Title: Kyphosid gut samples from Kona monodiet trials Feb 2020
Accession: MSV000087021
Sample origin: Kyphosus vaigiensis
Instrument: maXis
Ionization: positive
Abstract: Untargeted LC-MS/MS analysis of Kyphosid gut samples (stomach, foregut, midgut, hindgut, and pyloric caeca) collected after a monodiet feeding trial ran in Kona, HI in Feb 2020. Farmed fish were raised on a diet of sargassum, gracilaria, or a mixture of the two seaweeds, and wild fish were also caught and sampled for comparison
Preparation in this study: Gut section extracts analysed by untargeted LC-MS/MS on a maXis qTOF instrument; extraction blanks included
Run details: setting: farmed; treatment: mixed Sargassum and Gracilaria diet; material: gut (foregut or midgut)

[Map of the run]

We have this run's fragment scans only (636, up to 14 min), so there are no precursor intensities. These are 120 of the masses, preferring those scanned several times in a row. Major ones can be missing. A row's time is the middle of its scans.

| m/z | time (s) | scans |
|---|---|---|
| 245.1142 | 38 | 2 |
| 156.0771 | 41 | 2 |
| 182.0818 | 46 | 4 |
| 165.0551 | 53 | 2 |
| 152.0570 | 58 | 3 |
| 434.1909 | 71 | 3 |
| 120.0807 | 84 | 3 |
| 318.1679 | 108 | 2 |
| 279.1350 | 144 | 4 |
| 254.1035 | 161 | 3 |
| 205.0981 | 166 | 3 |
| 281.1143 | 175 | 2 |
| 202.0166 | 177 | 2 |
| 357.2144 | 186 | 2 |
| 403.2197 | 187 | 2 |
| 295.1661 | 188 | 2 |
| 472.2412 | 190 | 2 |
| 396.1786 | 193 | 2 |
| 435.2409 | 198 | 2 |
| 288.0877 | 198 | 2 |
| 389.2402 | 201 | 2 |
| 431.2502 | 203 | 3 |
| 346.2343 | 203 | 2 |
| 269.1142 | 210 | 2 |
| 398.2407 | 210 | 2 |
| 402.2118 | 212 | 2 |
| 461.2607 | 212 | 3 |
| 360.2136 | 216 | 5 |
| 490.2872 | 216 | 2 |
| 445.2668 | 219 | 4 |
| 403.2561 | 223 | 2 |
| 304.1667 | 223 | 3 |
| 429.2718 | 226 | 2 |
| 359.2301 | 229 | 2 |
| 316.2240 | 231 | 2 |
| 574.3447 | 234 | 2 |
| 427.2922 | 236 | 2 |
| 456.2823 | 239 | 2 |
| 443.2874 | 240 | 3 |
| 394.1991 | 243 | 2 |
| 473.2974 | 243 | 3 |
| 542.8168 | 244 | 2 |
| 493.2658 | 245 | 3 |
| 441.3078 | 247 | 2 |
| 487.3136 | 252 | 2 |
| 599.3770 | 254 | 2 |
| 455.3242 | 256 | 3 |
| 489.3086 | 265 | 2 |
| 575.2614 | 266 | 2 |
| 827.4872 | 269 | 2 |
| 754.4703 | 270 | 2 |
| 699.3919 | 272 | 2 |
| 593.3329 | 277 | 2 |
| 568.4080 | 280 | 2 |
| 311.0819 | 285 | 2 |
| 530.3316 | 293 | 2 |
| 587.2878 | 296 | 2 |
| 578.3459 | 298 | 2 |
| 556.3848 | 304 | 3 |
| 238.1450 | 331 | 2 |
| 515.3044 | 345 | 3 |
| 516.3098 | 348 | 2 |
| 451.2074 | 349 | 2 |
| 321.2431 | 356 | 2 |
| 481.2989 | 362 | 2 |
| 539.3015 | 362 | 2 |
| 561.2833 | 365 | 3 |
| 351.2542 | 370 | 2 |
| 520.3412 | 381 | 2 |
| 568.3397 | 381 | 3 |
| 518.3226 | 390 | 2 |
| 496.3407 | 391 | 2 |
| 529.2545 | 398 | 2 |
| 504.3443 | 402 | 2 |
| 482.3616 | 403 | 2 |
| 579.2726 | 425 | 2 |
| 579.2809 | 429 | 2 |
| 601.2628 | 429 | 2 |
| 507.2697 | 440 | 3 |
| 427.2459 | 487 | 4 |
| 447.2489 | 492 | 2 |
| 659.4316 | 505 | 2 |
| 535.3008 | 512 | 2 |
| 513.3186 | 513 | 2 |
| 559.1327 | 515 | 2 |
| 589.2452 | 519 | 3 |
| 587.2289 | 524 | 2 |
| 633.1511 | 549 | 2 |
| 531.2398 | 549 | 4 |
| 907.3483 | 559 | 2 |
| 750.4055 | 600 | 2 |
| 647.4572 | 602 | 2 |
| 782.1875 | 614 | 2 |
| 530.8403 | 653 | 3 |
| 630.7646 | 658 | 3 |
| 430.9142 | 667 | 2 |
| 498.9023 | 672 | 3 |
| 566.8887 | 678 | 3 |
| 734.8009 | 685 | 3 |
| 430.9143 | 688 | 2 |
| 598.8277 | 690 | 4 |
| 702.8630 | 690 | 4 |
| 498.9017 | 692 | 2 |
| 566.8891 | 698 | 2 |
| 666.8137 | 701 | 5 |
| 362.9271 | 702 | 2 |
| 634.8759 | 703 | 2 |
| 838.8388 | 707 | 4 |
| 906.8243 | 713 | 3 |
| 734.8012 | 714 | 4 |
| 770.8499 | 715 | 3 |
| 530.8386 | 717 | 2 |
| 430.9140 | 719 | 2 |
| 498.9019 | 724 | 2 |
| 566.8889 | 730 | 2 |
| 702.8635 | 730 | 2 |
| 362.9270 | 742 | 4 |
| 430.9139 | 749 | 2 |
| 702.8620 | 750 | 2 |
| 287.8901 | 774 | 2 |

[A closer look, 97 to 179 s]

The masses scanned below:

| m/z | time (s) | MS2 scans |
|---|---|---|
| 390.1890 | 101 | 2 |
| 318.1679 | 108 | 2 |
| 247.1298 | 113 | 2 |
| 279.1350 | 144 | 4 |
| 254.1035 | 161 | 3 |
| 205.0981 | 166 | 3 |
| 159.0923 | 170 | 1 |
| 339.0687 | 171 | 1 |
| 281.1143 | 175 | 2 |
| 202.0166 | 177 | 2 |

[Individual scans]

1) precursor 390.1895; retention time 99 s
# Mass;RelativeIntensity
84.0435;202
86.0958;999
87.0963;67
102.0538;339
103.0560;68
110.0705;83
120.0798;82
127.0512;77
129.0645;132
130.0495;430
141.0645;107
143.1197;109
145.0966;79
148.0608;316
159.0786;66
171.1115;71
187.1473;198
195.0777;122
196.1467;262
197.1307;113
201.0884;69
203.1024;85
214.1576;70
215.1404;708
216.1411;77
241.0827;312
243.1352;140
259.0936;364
[M+H]+ of C16H27N3O8; a weak lead is Glu-Leu-Glu, CC(C)CC(NC(=O)C(N)CCC(=O)O)C(=O)NC(CCC(=O)O)C(=O)O or something close to it. Estimated probability 0.50.
Fragment ions: 84.0435 C4H6NO+; 86.0958 C5H12N+; 110.0705 C5H8N3+; 120.0798 C8H10N+; 130.0495 C5H8NO3+; 145.0966 C6H13N2O2+; 148.0608 C5H10NO4+; 187.1473 C14H19+; 203.1024 C8H15N2O4+ loss of C8H13NO4; 215.1404 C13H17N3+•; 241.0827 C10H13N2O5+ loss of C6H15NO3; 243.1352 C14H17N3O+•; 259.0936 C10H15N2O6+ loss of C6H13NO2

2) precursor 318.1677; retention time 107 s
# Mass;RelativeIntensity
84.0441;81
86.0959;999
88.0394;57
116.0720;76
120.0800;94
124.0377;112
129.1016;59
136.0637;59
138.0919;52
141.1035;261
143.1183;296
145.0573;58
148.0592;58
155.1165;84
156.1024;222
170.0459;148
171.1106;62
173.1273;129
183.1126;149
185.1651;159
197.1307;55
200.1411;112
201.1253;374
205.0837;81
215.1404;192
C13H24N3O6+; most likely C13H23N3O6 as [M+H]+. No structure assigned. Estimated probability 0.92.
Fragment ions: 84.0441 C4H6NO+; 86.0959 C5H12N+; 88.0394 C3H6NO2+; 120.0800 C8H10N+ loss of C5H14N2O6; 129.1016 C6H13N2O+ loss of C7H11NO5; 138.0919 C8H12NO+ loss of C5H12N2O5; 143.1183 C7H15N2O+ loss of C6H9NO5; 156.1024 C8H14NO2+ loss of C5H10N2O4; 183.1126 C9H15N2O2+ loss of C4H9NO4; 185.1651 C10H21N2O+ loss of C3H3NO5; 201.1253 C12H15N3+•
Possible structures for C13H23N3O6 [M+H]+ (probability): Leu-Gly-Glu, CC(C)CC(N)C(=O)NCC(=O)NC(CCC(=O)O)C(=O)O (0.09); Ile-Gly-Glu, CCC(C)C(N)C(=O)NCC(=O)NC(CCC(=O)O)C(=O)O (0.04); other (0.87)

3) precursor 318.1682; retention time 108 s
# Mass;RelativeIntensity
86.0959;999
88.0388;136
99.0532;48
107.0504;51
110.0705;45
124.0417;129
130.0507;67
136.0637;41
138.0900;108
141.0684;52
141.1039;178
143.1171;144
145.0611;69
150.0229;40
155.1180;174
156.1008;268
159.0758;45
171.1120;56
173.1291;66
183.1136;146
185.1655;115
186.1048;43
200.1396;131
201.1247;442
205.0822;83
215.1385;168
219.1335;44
C13H24N3O6+; most likely C13H23N3O6 as [M+H]+. No structure assigned. This scan alone may not settle the call. Estimated probability 0.85.
Fragment ions: 86.0959 C5H12N+; 88.0388 C3H6NO2+; 110.0705 C5H8N3+; 130.0507 C5H8NO3+ loss of C8H16N2O3; 143.1171 C7H15N2O+ loss of C6H9NO5; 145.0611 C5H9N2O3+ loss of C8H15NO3; 155.1180 C8H15N2O+ loss of C5H9NO5; 156.1008 C8H14NO2+ loss of C5H10N2O4; 159.0758 C6H11N2O3+ loss of C7H13NO3; 171.1120 C8H15N2O2+ loss of C5H9NO4; 173.1291 C8H17N2O2+ loss of C5H7NO4; 183.1136 C9H15N2O2+ loss of C4H9NO4; 185.1655 C10H21N2O+ loss of C3H3NO5; 200.1396 C9H18N3O2+ loss of C4H6O4; 205.0822 C7H13N2O5+ loss of C6H11NO; 215.1385 C10H19N2O3+ loss of C3H5NO3; 219.1335 C9H19N2O4+ loss of C4H5NO2
Possible structures for C13H23N3O6 [M+H]+ (probability): Gly-Leu-Glu, CC(C)CC(NC(=O)CN)C(=O)NC(CCC(=O)O)C(=O)O (0.06); Leu-Gly-Glu, CC(C)CC(N)C(=O)NCC(=O)NC(CCC(=O)O)C(=O)O (0.06); Leu-Asp-Ala, CC(C)CC(N)C(=O)NC(CC(=O)O)C(=O)NC(C)C(=O)O (0.04); Gly-Ile-Glu, CCC(C)C(NC(=O)CN)C(=O)NC(CCC(=O)O)C(=O)O (0.03); other (0.81)

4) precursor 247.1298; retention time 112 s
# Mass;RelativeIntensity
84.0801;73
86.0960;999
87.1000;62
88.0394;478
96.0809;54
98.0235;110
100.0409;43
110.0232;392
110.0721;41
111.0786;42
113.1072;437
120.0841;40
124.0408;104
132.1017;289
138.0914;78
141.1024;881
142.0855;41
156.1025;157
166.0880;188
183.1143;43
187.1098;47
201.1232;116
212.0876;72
Tentative: aspartylleucine (C10H18N2O5, [M+H]+), C(N)(CC(=O)O)C(=O)NC(CC(C)C)C(=O)O, or a close isomer.
Fragment ions: 84.0801 C5H10N+ loss of C5H9NO5; 86.0960 C5H12N+ loss of C5H7NO5; 88.0394 C3H6NO2+ loss of C7H13NO3; 98.0235 C4H4NO2+ loss of C6H15NO3; 110.0232 C5H4NO2+; 113.1072 C6H13N2+ loss of C4H6O5; 132.1017 C6H14NO2+ loss of C4H5NO3; 141.1024 C7H13N2O+ loss of C3H6O4; 156.1025 C8H14NO2+ loss of C2H5NO3; 201.1232 C9H17N2O3+ loss of CH2O2

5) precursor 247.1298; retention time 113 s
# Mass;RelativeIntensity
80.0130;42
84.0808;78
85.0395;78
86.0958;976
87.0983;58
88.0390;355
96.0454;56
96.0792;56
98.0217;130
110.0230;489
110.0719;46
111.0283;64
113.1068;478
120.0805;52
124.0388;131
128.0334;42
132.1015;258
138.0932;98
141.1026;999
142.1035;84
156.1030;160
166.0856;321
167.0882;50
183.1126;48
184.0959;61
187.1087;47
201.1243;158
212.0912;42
[M+H]+ of C10H18N2O5. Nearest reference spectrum aspartylleucine, CC(C)CC(NC(=O)C(N)CC(=O)O)C(=O)O; the fit is partial, so an isomer is as likely.
Fragment ions: 84.0808 C5H10N+ loss of C5H9NO5; 85.0395 C3H5N2O+ loss of C7H14O4; 86.0958 C5H12N+ loss of C5H7NO5; 88.0390 C3H6NO2+ loss of C7H13NO3; 110.0230 C5H4NO2+; 113.1068 C6H13N2+ loss of C4H6O5; 120.0805 C8H10N+; 124.0388 C6H6NO2+; 132.1015 C6H14NO2+ loss of C4H5NO3; 141.1026 C7H13N2O+ loss of C3H6O4; 166.0856 C9H12NO2+; 183.1126 C9H15N2O2+ loss of CH2O2 + H2O; 184.0959 C9H14NO3+ loss of CH5NO2; 212.0912 C10H14NO4+ loss of H2O + NH3

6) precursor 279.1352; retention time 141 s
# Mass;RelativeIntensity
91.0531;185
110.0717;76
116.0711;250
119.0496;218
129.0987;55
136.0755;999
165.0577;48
[M+H]+ of C14H18N2O4: tyrosyl-proline, NC(Cc1ccc(O)cc1)C(=O)N1CCCC1C(=O)O, or an isomer much like it. Estimated probability 0.94. Likely class: Carboxylic acids and derivatives.
Fragment ions: 116.0711 C5H10NO2+ loss of C9H9NO2; 119.0496 C8H7O+ loss of C6H12N2O3; 136.0755 C8H10NO+ loss of C6H9NO3

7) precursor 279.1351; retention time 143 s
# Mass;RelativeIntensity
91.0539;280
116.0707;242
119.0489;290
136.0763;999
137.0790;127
Tentative: tyrosyl-proline (C14H18N2O4, [M+H]+), NC(Cc1ccc(O)cc1)C(=O)N1CCCC1C(=O)O, or a close isomer.
Fragment ions: 91.0539 C7H7+ loss of C7H12N2O4; 116.0707 C5H10NO2+ loss of C9H9NO2; 119.0489 C8H7O+ loss of C6H12N2O3; 136.0763 C8H10NO+ loss of C6H9NO3

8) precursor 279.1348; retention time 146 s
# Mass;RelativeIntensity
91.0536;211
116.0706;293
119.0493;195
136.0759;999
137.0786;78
[M+H]+ of C14H18N2O4. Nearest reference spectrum tyrosyl-proline, C(=O)(C(N)Cc1ccc(O)cc1)N1CCCC1C(=O)O; the fit is partial, so an isomer is as likely.
Fragment ions: 91.0536 C7H7+ loss of C7H12N2O4; 116.0706 C5H10NO2+ loss of C9H9NO2; 119.0493 C8H7O+ loss of C6H12N2O3; 136.0759 C8H10NO+ loss of C6H9NO3

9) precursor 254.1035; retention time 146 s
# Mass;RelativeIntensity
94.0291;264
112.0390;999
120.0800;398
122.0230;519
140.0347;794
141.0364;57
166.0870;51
C12H16NO5+; most likely C12H15NO5 as [M+H]+. No structure assigned. Estimated probability 0.91.
Fragment ions: 94.0291 C5H4NO+ loss of C7H12O4; 112.0390 C5H6NO2+ loss of C7H10O3; 120.0800 C8H10N+ loss of C4H6O5; 122.0230 C6H4NO2+ loss of C6H12O3; 140.0347 C6H6NO3+ loss of C6H10O2; 166.0870 C9H12NO2+ loss of C3H4O3

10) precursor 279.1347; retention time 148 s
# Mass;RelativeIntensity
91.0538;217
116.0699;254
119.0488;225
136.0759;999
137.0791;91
[M+H]+ of C14H18N2O4. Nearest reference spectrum tyrosyl-proline, NC(Cc1ccc(O)cc1)C(=O)N1CCCC1C(=O)O; the fit is partial, so an isomer is as likely.
Fragment ions: 91.0538 C7H7+ loss of C7H12N2O4; 116.0699 C5H10NO2+ loss of C9H9NO2; 119.0488 C8H7O+ loss of C6H12N2O3; 136.0759 C8H10NO+ loss of C6H9NO3

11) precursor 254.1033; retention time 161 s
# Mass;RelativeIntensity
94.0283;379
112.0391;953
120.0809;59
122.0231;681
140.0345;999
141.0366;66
C12H16NO5+; most likely C12H15NO5 as [M+H]+. No structure assigned. Estimated probability 0.91.
Fragment ions: 94.0283 C5H4NO+ loss of C7H12O4; 112.0391 C5H6NO2+ loss of C7H10O3; 120.0809 C8H10N+ loss of C4H6O5; 122.0231 C6H4NO2+ loss of C6H12O3; 140.0345 C6H6NO3+ loss of C6H10O2

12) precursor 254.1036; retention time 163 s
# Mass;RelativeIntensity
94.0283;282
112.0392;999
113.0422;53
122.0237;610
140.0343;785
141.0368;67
C12H16NO5+; most likely C12H15NO5 as [M+H]+. No structure assigned. Estimated probability 0.91.
Fragment ions: 94.0283 C5H4NO+ loss of C7H12O4; 112.0392 C5H6NO2+ loss of C7H10O3; 122.0237 C6H4NO2+ loss of C6H12O3; 140.0343 C6H6NO3+ loss of C6H10O2

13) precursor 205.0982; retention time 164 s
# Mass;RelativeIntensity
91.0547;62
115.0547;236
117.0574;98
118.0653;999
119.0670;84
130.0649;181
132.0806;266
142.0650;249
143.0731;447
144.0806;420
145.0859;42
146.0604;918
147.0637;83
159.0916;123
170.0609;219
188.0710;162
[M+H]+ of Tryptophan (C11H12N2O2); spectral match. NC(Cc1c[nH]c2ccccc12)C(=O)O.
Fragment ions: 91.0547 C7H7+ loss of C4H6N2O2; 115.0547 C9H7+ loss of C2H6N2O2; 118.0653 C8H8N+ loss of C3H5NO2; 130.0649 C9H8N+ indolylmethyl (quinolinium); 132.0806 C9H10N+ loss of C2H3NO2; 142.0650 C10H8N+ loss of CH5NO2; 143.0731 C10H9N+•; 144.0806 C10H10N+ loss of CH3NO2; 146.0604 C9H8NO+ loss of C2H5NO; 159.0916 C10H11N2+ tryptophan immonium; 170.0609 C11H8NO+ loss of H2O + NH3; 188.0710 C11H10NO2+ loss of NH3

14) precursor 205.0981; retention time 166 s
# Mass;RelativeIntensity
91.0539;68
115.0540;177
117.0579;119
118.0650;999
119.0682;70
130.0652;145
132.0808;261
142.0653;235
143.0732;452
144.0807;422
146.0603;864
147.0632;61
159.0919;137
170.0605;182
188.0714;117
Level 2: Tryptophan | C11H12N2O2 | [M+H]+ | NC(Cc1c[nH]c2ccccc12)C(=O)O.
Fragment ions: 91.0539 C7H7+ loss of C4H6N2O2; 115.0540 C9H7+ loss of C2H6N2O2; 117.0579 C8H7N+•; 118.0650 C8H8N+ loss of C3H5NO2; 130.0652 C9H8N+ indolylmethyl (quinolinium); 132.0808 C9H10N+ loss of C2H3NO2; 142.0653 C10H8N+ loss of CH5NO2; 143.0732 C10H9N+•; 144.0807 C10H10N+ loss of CH3NO2; 146.0603 C9H8NO+ loss of C2H5NO; 159.0919 C10H11N2+ tryptophan immonium; 170.0605 C11H8NO+ loss of H2O + NH3; 188.0714 C11H10NO2+ loss of NH3

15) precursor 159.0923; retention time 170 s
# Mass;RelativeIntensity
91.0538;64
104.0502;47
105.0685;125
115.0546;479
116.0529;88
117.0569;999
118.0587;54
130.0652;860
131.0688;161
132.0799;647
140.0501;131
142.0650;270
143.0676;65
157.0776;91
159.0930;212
C10H11N2+; most likely C10H10N2 as [M+H]+. No structure assigned. Estimated probability 0.94. Likely class: Indoles and derivatives.
Fragment ions: 91.0538 C7H7+ loss of C3H4N2; 104.0502 C7H6N+ loss of C3H5N; 115.0546 C9H7+ loss of CH4N2; 117.0569 C8H7N+•; 130.0652 C9H8N+ loss of CH3N; 132.0799 C9H10N+ loss of HCN; 142.0650 C10H8N+ loss of NH3; 159.0930 precursor
Possible structures for C10H10N2 [M+H]+ (probability): 1,2,3,4-tetrahydropyrrolo[2,3-b]indole, c1ccc2c3c([nH]c2c1)NCC3 (0.39); 3-(aziridin-2-yl)-1H-indole, c1ccc2c(C3CN3)c[nH]c2c1 (0.10); 2-(1H-indol-3-yl)ethanimine, N=CCc1c[nH]c2ccccc12 (0.06); other (0.45)

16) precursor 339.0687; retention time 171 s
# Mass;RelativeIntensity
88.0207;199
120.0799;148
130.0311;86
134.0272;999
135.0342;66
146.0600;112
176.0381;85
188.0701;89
Low-mass fragments fit 120.0799 C8H10N+. Candidate ion formulas, none certain: C14H16ClN4O2S+ 0.43. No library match.

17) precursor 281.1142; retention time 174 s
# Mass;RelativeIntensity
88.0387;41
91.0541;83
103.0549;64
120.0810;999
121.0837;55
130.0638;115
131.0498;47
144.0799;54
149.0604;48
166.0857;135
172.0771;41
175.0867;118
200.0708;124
C13H16N2O5, [M+H]+: Asp-Phe or an isomer (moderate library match). NC(CC(=O)O)C(O)=NC(Cc1ccccc1)C(=O)O.
Fragment ions: 88.0387 C3H6NO2+ loss of C10H11NO3; 91.0541 C7H7+ loss of C6H10N2O5; 103.0549 C8H7+ loss of C5H10N2O5; 120.0810 C8H10N+ loss of C5H7NO5; 131.0498 C9H7O+ loss of C4H10N2O4; 144.0799 C10H10N+ loss of C3H7NO5; 149.0604 C9H9O2+ loss of C4H8N2O3; 166.0857 C9H12NO2+ loss of C4H5NO3; 175.0867 C10H11N2O+ loss of C3H6O4; 200.0708 C12H10NO2+

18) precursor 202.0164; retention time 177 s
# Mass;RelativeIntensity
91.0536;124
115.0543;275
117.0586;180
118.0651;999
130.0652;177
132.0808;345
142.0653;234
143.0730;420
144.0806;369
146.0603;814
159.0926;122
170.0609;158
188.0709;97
No confident formula. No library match.

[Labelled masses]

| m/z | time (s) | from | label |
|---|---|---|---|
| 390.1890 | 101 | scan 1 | tentatively Glu-Leu-Glu or an isomer, C16H27N3O8 [M+H]+ |
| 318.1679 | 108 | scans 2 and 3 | probably C13H23N3O6 [M+H]+ |
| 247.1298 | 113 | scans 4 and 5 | tentatively aspartylleucine or an isomer, C10H18N2O5 [M+H]+ |
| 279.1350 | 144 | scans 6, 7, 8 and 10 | tyrosyl-proline or an isomer, C14H18N2O4 [M+H]+ |
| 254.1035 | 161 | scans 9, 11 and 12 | probably C12H15NO5 [M+H]+ |
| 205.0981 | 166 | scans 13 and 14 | putatively Tryptophan, C11H12N2O2 [M+H]+ |
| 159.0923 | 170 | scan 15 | probably C10H10N2 [M+H]+ |
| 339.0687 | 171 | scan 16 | unassigned |
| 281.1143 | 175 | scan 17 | tentatively Asp-Phe or an isomer, C13H16N2O5 [M+H]+ |
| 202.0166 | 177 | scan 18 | unassigned |